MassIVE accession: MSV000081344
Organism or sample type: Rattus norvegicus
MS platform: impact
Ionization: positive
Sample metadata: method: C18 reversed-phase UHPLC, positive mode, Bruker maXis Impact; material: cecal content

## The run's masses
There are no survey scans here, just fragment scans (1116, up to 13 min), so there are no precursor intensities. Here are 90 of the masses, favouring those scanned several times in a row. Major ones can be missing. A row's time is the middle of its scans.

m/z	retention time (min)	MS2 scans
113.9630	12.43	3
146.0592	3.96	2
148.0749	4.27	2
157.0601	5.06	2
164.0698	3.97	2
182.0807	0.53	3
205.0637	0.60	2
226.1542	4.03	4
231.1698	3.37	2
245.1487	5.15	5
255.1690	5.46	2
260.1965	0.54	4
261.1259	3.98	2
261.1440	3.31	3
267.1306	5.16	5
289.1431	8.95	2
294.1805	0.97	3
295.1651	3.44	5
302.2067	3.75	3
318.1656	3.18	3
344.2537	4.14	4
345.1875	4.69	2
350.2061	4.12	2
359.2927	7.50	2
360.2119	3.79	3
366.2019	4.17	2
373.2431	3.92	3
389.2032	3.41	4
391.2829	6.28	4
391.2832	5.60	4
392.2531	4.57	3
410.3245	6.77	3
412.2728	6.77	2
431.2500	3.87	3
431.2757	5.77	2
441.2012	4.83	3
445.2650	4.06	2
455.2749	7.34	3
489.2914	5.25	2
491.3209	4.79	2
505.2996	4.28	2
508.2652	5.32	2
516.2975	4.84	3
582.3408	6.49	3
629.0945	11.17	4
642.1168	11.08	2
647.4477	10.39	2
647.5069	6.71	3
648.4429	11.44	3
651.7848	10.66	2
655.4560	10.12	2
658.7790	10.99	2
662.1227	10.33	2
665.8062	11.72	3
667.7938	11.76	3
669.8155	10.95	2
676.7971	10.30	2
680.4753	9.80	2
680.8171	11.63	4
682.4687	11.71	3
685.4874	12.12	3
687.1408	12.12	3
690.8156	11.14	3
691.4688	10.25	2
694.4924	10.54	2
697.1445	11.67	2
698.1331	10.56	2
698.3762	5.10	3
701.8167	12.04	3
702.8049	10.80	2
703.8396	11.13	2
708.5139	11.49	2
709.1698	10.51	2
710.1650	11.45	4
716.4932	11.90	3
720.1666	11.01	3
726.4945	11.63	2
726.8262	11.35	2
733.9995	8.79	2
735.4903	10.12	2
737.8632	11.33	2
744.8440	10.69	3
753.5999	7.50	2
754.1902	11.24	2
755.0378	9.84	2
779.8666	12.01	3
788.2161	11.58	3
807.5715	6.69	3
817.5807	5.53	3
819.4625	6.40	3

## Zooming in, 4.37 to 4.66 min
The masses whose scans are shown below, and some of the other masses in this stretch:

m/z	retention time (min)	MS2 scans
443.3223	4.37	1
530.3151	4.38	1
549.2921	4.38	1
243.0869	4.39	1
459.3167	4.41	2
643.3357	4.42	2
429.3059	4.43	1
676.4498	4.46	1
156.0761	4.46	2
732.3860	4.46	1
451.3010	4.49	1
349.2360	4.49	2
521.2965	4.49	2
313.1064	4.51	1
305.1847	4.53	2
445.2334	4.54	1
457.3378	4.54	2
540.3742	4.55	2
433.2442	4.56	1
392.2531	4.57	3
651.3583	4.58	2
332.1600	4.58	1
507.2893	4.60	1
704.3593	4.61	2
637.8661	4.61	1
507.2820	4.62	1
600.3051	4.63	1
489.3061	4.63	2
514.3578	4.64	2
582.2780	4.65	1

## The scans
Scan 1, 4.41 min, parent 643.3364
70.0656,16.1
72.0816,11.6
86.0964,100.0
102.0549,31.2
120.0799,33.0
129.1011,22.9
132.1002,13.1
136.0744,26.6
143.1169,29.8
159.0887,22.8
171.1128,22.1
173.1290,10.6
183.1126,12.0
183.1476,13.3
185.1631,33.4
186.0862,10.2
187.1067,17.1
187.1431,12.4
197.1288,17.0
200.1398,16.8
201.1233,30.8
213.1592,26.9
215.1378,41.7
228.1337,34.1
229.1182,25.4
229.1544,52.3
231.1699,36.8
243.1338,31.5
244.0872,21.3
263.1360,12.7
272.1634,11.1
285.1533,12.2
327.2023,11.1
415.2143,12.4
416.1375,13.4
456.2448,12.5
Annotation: Fragments with one fitting formula: 120.0799 C8H10N+, 102.0549 C4H8NO2+, 86.0964 C5H12N+, 70.0656 C4H8N+. Often a marker: 120.0799 (phenylalanine immonium), 86.0964 (leucine or isoleucine immonium), 70.0656 (proline immonium); isomers are possible. No formula scored well. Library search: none.

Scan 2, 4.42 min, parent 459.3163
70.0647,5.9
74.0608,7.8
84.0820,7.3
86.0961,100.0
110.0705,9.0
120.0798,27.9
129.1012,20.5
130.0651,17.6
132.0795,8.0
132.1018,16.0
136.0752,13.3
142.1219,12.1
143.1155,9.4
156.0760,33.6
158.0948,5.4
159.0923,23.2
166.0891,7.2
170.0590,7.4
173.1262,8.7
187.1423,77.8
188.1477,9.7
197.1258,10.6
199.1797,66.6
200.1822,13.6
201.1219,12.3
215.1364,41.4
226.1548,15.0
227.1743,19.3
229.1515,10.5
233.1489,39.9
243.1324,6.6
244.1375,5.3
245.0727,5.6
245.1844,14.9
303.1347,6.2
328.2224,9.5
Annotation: Likely formula C22H42N4O6 ([M+H]+, ion C22H43N4O6+). Class: Polypeptides. This scan alone may not settle the call.

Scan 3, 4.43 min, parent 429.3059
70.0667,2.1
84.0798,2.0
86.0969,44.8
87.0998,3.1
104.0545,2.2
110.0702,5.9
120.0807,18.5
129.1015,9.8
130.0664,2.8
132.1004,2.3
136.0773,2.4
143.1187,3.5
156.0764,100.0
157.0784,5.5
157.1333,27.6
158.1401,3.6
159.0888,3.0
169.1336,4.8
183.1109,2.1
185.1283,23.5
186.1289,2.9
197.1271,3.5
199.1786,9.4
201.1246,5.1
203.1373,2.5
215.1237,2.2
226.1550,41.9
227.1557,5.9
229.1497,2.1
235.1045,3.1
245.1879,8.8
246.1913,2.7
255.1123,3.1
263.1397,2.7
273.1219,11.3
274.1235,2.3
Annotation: Fragments with one fitting formula: 157.1333 C8H17N2O+, 120.0807 C8H10N+, 110.0702 C5H8N3+, 86.0969 C5H12N+. Often a marker: 120.0807 (phenylalanine immonium), 86.0969 (leucine or isoleucine immonium); isomers are possible. No formula scored well. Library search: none.

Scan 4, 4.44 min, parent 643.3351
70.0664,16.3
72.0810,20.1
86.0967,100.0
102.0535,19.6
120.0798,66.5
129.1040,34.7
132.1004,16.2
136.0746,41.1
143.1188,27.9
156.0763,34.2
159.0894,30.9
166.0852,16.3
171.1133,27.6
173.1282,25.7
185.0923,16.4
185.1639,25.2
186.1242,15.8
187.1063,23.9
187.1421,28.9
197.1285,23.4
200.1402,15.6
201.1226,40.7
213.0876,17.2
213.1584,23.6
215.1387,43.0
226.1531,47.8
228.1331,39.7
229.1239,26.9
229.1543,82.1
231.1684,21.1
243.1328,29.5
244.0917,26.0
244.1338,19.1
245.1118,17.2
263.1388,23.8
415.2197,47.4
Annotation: Fragments with one fitting formula: 120.0798 C8H10N+, 102.0535 C4H8NO2+, 86.0967 C5H12N+, 72.0810 C4H10N+. Often a marker: 120.0798 (phenylalanine immonium), 86.0967 (leucine or isoleucine immonium); isomers are possible. No formula scored well. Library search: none.

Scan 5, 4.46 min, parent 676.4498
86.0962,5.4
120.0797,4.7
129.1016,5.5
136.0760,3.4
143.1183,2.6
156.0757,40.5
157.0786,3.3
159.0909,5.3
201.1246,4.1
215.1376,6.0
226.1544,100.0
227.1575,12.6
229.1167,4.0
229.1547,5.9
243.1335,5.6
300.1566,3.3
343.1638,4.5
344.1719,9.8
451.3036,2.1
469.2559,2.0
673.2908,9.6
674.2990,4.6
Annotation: Fragments with one fitting formula: 159.0909 C10H11N2+, 156.0757 C6H10N3O2+, 86.0962 C5H12N+. No formula scored well. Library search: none.

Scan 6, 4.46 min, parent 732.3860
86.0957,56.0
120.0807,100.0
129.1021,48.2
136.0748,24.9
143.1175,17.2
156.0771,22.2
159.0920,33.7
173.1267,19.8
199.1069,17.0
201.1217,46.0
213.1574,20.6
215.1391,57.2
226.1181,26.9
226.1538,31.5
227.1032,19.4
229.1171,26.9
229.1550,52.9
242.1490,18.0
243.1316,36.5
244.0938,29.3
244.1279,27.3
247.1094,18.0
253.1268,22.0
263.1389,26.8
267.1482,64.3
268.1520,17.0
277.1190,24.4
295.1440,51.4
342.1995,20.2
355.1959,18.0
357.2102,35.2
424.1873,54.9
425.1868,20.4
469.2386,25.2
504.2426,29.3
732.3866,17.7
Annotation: Fragments with one fitting formula: 143.1175 C7H15N2O+, 129.1021 C6H13N2O+, 120.0807 C8H10N+, 86.0957 C5H12N+. Often a marker: 120.0807 (phenylalanine immonium), 86.0957 (leucine or isoleucine immonium); isomers are possible. No formula scored well. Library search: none.

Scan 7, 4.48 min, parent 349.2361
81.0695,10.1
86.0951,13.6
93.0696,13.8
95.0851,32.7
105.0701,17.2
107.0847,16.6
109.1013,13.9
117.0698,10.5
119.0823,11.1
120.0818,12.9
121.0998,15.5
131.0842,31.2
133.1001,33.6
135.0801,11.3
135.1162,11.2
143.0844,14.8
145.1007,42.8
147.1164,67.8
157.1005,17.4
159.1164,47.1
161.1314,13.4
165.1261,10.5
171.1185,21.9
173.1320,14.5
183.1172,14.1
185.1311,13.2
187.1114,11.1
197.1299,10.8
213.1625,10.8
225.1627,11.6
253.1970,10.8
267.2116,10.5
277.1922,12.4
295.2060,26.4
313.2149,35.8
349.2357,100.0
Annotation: Neutral losses: 2 H2O to 313.2149. Fragments with one fitting formula: 159.1164 C12H15+, 147.1164 C11H15+, 145.1007 C11H13+, 133.1001 C10H13+, 95.0851 C7H11+. No formula scored well. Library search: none.

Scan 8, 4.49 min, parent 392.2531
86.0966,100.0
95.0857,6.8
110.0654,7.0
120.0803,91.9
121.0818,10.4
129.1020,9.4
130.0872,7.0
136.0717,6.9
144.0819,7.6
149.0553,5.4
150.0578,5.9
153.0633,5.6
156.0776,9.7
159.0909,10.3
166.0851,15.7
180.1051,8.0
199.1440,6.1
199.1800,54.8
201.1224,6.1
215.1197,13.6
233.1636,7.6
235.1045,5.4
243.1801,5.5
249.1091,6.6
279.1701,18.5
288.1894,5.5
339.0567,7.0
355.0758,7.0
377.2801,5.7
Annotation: Fragments: 120.0803 C8H10N+, 86.0966 C5H12N+. Likely formula C21H33N3O4 ([M+H]+, ion C21H34N3O4+).
Chance of each structure for C21H33N3O4 [M+H]+:
- Leu-Leu-Phe, CC(C)CC(N)C(=O)NC(CC(C)C)C(=O)NC(Cc1ccccc1)C(=O)O: 0.23
- Ile-Leu-Phe, CCC(C)C(N)C(=O)NC(CC(C)C)C(=O)NC(Cc1ccccc1)C(=O)O: 0.04
- Leu-Ile-Phe, CCC(C)C(NC(=O)C(N)CC(C)C)C(=O)NC(Cc1ccccc1)C(=O)O: 0.03
- not listed: 0.70

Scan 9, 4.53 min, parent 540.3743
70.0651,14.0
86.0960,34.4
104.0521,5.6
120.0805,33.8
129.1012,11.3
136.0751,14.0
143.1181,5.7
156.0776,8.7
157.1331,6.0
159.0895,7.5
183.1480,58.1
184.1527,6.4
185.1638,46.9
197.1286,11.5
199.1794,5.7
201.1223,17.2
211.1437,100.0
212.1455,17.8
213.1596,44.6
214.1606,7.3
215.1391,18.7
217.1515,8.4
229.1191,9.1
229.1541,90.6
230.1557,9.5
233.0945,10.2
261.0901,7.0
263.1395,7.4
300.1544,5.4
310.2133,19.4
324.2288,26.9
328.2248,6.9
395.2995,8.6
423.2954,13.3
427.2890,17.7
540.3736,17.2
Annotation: Assigned ions: 229.1541 C11H21N2O3+, 211.1437 C11H19N2O2+, 185.1638 C10H21N2O+, 183.1480 C10H19N2O+. Likely formula C27H49N5O6 ([M+H]+, ion C27H50N5O6+).

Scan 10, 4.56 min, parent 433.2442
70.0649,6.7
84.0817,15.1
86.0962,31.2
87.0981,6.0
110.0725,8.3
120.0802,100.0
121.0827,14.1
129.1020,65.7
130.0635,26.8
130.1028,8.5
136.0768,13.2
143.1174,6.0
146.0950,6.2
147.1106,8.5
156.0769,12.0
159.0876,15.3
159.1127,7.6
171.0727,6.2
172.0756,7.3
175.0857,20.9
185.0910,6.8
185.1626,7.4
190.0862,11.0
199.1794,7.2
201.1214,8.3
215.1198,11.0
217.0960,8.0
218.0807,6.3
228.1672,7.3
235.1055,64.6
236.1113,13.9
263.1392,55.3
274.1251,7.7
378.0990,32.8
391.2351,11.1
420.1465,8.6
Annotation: Neutral losses: C2H2O to 391.2351. Fragments with one fitting formula: 146.0950 C10H12N+, 129.1020 C6H13N2O+, 120.0802 C8H10N+, 86.0962 C5H12N+, 70.0649 C4H8N+. Often a marker: 120.0802 (phenylalanine immonium), 86.0962 (leucine or isoleucine immonium); isomers are possible. No formula scored well. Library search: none.

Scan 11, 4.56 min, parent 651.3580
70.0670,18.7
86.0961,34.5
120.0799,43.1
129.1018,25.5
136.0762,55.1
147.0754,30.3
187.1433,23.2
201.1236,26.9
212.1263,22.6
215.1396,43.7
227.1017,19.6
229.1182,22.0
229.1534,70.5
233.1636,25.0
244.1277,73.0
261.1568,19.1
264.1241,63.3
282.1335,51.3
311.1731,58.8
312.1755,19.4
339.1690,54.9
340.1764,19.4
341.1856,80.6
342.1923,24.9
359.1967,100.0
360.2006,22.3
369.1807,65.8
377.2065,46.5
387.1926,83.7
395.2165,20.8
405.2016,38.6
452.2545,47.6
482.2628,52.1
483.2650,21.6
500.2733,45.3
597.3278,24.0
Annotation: Neutral losses: 3 H2O to 597.3278. Fragments: 359.1967 C20H27N2O4+, 341.1856 C20H25N2O3+, 244.1277 C10H18N3O4+, 229.1534 C11H21N2O3+. Likely formula C32H50N4O10 ([M+H]+, ion C32H51N4O10+).
Chance of each structure for C32H50N4O10 [M+H]+:
- CC(C)CC(NC(=O)C(Cc1ccccc1)NCC(=O)C(O)C(O)C(O)CO)C(=O)NC(CC(C)C)C(=O)N1CCCC1C(=O)O (in silico): 0.18
- not listed: 0.82

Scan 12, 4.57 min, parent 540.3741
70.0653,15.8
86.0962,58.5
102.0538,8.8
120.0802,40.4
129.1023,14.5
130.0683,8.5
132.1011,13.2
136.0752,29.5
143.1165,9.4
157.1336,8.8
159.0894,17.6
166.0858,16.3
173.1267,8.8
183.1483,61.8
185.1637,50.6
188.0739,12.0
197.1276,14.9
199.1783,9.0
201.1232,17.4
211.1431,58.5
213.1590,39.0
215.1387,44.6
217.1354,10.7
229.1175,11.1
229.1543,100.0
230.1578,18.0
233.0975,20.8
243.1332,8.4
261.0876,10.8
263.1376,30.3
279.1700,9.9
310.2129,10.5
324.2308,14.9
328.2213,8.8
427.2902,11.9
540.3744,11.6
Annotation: Fragments: 229.1543 C11H21N2O3+, 215.1387 C10H19N2O3+, 211.1431 C11H19N2O2+, 185.1637 C10H21N2O+, 183.1483 C10H19N2O+, 86.0962 C5H12N+. Likely formula C27H49N5O6 ([M+H]+, ion C27H50N5O6+).

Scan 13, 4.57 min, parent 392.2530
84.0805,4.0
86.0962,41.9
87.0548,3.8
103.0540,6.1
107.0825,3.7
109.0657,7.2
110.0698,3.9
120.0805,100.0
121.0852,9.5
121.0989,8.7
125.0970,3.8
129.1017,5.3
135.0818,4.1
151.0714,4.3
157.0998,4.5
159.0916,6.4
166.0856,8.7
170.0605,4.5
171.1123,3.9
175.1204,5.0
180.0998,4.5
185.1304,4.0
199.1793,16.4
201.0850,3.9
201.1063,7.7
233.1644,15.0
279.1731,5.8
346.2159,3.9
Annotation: Tentatively Phe-Leu-Ile, CCC(C)C(NC(=O)C(CC(C)C)NC(=O)C(N)Cc1ccccc1)C(=O)O or a related isomer (C21H33N3O4, [M+H]+).

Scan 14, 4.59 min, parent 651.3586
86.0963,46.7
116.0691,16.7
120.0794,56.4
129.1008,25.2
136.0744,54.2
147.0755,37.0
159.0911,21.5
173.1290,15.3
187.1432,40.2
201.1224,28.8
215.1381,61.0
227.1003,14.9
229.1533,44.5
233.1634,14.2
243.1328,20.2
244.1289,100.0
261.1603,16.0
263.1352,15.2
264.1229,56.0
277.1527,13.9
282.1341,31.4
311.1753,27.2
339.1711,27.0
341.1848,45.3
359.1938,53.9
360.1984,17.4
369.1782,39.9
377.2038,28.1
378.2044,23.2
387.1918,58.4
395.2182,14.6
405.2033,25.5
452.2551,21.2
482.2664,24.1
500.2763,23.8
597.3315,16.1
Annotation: Likely formula C32H50N4O10 ([M+H]+, ion C32H51N4O10+). Class: Carboxylic acids and derivatives. This scan alone may not settle the call.
Chance of each structure for C32H50N4O10 [M+H]+:
- CC(C)CC(NC(=O)C(Cc1ccccc1)NCC(=O)C(O)C(O)C(O)CO)C(=O)NC(CC(C)C)C(=O)N1CCCC1C(=O)O (in silico): 0.14
- not listed: 0.86

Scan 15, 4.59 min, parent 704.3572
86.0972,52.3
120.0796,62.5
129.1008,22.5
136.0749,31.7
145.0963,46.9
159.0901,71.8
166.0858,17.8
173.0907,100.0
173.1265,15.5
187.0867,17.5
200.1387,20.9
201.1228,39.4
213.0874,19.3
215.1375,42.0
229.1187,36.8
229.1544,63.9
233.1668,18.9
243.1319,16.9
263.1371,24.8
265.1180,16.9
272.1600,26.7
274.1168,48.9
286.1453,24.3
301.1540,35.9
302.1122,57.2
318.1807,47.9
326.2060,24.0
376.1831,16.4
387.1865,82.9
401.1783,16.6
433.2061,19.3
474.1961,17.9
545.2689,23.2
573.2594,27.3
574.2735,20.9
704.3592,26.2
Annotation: Ion formula probably C33H50N7O10+. This scan alone may not settle the call.

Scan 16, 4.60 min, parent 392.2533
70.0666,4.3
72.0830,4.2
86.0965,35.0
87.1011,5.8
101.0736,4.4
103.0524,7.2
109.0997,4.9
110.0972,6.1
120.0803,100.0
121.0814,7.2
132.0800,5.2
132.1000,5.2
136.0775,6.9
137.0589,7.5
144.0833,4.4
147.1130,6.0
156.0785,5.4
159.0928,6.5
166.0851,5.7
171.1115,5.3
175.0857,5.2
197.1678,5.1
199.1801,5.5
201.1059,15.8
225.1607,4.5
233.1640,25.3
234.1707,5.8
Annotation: Tentatively Phe-Leu-Ile, CCC(C)C(NC(=O)C(CC(C)C)NC(=O)C(N)Cc1ccccc1)C(=O)O or a related isomer (C21H33N3O4, [M+H]+). Class: Polypeptides.

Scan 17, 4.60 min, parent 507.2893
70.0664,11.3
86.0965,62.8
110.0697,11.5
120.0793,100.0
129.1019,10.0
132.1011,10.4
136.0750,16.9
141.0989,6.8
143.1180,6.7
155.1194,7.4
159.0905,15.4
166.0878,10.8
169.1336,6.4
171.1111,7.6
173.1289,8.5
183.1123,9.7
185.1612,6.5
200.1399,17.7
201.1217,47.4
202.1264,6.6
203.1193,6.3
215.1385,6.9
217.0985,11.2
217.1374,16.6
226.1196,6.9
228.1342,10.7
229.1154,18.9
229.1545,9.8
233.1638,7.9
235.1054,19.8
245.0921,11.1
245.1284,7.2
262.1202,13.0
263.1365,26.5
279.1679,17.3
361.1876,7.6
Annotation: Fragments with one fitting formula: 169.1336 C9H17N2O+, 159.0905 C10H11N2+, 143.1180 C7H15N2O+, 86.0965 C5H12N+. Often a marker: 159.0905 (tryptophan immonium), 86.0965 (leucine or isoleucine immonium); isomers are possible. No formula scored well. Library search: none.

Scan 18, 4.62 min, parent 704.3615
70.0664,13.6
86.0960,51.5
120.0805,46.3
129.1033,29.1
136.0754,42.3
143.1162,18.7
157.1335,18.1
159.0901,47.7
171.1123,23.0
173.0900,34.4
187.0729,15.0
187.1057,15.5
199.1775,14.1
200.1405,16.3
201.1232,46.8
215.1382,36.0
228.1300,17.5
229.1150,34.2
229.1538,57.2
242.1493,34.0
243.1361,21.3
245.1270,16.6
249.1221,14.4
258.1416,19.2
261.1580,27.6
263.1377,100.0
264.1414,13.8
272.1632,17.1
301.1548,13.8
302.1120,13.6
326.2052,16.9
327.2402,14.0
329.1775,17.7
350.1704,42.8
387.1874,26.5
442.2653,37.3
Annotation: Fragments with one fitting formula: 159.0901 C10H11N2+, 157.1335 C8H17N2O+, 136.0754 C8H10NO+, 120.0805 C8H10N+, 86.0960 C5H12N+. Often a marker: 159.0901 (tryptophan immonium), 136.0754 (tyrosine immonium), 120.0805 (phenylalanine immonium); isomers are possible. No formula scored well. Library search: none.

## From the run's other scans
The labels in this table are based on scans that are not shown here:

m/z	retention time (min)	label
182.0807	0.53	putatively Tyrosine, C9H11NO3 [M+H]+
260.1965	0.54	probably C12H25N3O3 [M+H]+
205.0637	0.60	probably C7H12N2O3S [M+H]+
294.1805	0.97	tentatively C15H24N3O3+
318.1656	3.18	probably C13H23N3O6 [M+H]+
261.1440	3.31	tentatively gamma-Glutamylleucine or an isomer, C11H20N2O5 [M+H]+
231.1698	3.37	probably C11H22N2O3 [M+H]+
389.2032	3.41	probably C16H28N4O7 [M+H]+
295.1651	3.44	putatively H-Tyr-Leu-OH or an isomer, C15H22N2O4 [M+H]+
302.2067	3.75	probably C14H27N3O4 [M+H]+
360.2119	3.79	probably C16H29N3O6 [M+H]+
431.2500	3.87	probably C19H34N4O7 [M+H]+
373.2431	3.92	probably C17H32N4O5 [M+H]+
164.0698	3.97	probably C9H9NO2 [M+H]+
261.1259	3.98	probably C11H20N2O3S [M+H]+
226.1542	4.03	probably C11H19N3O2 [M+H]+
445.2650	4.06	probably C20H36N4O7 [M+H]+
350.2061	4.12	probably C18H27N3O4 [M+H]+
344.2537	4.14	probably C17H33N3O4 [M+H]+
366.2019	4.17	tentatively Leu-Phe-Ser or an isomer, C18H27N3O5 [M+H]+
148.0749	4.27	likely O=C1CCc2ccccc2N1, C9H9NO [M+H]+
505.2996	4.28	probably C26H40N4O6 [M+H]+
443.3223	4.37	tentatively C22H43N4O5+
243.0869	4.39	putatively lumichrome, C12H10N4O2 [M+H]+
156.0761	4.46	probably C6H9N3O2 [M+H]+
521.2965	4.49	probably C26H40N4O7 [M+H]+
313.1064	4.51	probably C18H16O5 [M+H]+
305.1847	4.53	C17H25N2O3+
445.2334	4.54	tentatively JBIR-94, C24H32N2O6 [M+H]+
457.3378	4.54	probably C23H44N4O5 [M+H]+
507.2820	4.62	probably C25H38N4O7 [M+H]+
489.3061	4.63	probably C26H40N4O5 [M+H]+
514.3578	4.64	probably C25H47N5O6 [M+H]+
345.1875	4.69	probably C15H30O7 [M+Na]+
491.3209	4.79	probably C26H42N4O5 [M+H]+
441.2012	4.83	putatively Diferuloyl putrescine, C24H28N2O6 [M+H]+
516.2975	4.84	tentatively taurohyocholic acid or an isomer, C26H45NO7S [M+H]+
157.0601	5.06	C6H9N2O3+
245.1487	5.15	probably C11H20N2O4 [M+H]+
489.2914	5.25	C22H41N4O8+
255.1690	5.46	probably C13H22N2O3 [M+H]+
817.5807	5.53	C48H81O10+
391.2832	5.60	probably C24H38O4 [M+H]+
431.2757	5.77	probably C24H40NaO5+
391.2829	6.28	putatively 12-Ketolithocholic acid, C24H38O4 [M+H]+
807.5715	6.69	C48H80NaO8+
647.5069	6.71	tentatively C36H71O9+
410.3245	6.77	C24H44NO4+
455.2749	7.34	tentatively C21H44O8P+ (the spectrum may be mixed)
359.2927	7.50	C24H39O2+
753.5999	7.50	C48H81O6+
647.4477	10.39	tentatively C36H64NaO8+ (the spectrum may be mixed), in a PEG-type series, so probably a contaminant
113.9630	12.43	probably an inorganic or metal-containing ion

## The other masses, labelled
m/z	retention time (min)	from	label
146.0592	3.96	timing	probably [M+H-H2O]+ of the molecule that gives 164.0698 (C9H9NO2)
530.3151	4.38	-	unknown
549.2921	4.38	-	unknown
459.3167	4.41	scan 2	probably C22H42N4O6 [M+H]+
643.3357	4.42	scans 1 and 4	unknown
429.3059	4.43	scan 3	unknown
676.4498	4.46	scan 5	unknown
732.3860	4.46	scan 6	unknown
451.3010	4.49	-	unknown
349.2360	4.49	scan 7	unknown
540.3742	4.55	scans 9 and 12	probably C27H49N5O6 [M+H]+
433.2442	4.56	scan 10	unknown
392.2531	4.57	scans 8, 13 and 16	tentatively Phe-Leu-Ile or an isomer, C21H33N3O4 [M+H]+
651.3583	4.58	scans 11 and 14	probably C32H50N4O10 [M+H]+
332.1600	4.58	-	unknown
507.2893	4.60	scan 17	unknown
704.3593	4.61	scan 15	tentatively C33H50N7O10+
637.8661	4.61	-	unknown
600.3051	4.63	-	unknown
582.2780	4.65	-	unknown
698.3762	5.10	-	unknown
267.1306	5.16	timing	probably [M+Na]+ of the molecule that gives 245.1487 (C11H20N2O4)
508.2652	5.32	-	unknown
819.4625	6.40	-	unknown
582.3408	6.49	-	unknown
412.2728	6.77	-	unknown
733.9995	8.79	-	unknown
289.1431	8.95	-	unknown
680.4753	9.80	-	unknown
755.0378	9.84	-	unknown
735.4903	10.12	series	likely an ethoxylated polymer, one of a series with steps of C2H4O
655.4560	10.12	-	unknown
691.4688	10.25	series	likely an ethoxylated polymer, one of a series with steps of C2H4O
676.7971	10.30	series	likely an ethoxylated polymer, one of a series with steps of C2H4O
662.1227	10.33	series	likely an ethoxylated polymer, one of a series with steps of C2H4O
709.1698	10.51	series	likely an ethoxylated polymer, one of a series with steps of C2H4O
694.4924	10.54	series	likely an ethoxylated polymer, one of a series with steps of C2H4O
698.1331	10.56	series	likely an ethoxylated polymer, one of a series with steps of C2H4O
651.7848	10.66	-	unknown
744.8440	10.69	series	likely an ethoxylated polymer, one of a series with steps of C2H4O
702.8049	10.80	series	likely an ethoxylated polymer, one of a series with steps of C2H4O
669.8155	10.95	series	likely an ethoxylated polymer, one of a series with steps of C2H4O
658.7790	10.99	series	likely an ethoxylated polymer, one of a series with steps of C2H4O
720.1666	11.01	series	likely an ethoxylated polymer, one of a series with steps of C2H4O
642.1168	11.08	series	likely an ethoxylated polymer, one of a series with steps of C2H4O
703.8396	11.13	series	likely an ethoxylated polymer, one of a series with steps of C2H4O
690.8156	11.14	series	likely an ethoxylated polymer, one of a series with steps of C2H4O
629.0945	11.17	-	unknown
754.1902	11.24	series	likely an ethoxylated polymer, one of a series with steps of C2H4O
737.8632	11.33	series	likely an ethoxylated polymer, one of a series with steps of C2H4O
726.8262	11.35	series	likely an ethoxylated polymer, one of a series with steps of C2H4O
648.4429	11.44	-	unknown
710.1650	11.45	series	likely an ethoxylated polymer, one of a series with steps of C2H4O
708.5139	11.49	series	likely an ethoxylated polymer, one of a series with steps of C2H4O
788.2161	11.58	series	likely an ethoxylated polymer, one of a series with steps of C2H4O
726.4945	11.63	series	likely an ethoxylated polymer, one of a series with steps of C2H4O
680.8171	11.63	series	likely an ethoxylated polymer, one of a series with steps of C2H4O
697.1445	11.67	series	likely an ethoxylated polymer, one of a series with steps of C2H4O
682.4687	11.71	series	likely an ethoxylated polymer, one of a series with steps of C2H4O
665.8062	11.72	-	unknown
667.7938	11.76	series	likely an ethoxylated polymer, one of a series with steps of C2H4O
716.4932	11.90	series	likely an ethoxylated polymer, one of a series with steps of C2H4O
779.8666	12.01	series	likely an ethoxylated polymer, one of a series with steps of C2H4O
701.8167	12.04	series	likely an ethoxylated polymer, one of a series with steps of C2H4O
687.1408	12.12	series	likely an ethoxylated polymer, one of a series with steps of C2H4O
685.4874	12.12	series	likely an ethoxylated polymer, one of a series with steps of C2H4O

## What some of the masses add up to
- At 3.97 min, 2 masses probably come from one molecule, C9H9NO2: 164.0698 [M+H]+ and 146.0592 [M+H-H2O]+.
- At 5.15 min, 2 masses probably come from one molecule, C11H20N2O4: 245.1487 [M+H]+ and 267.1306 [M+Na]+.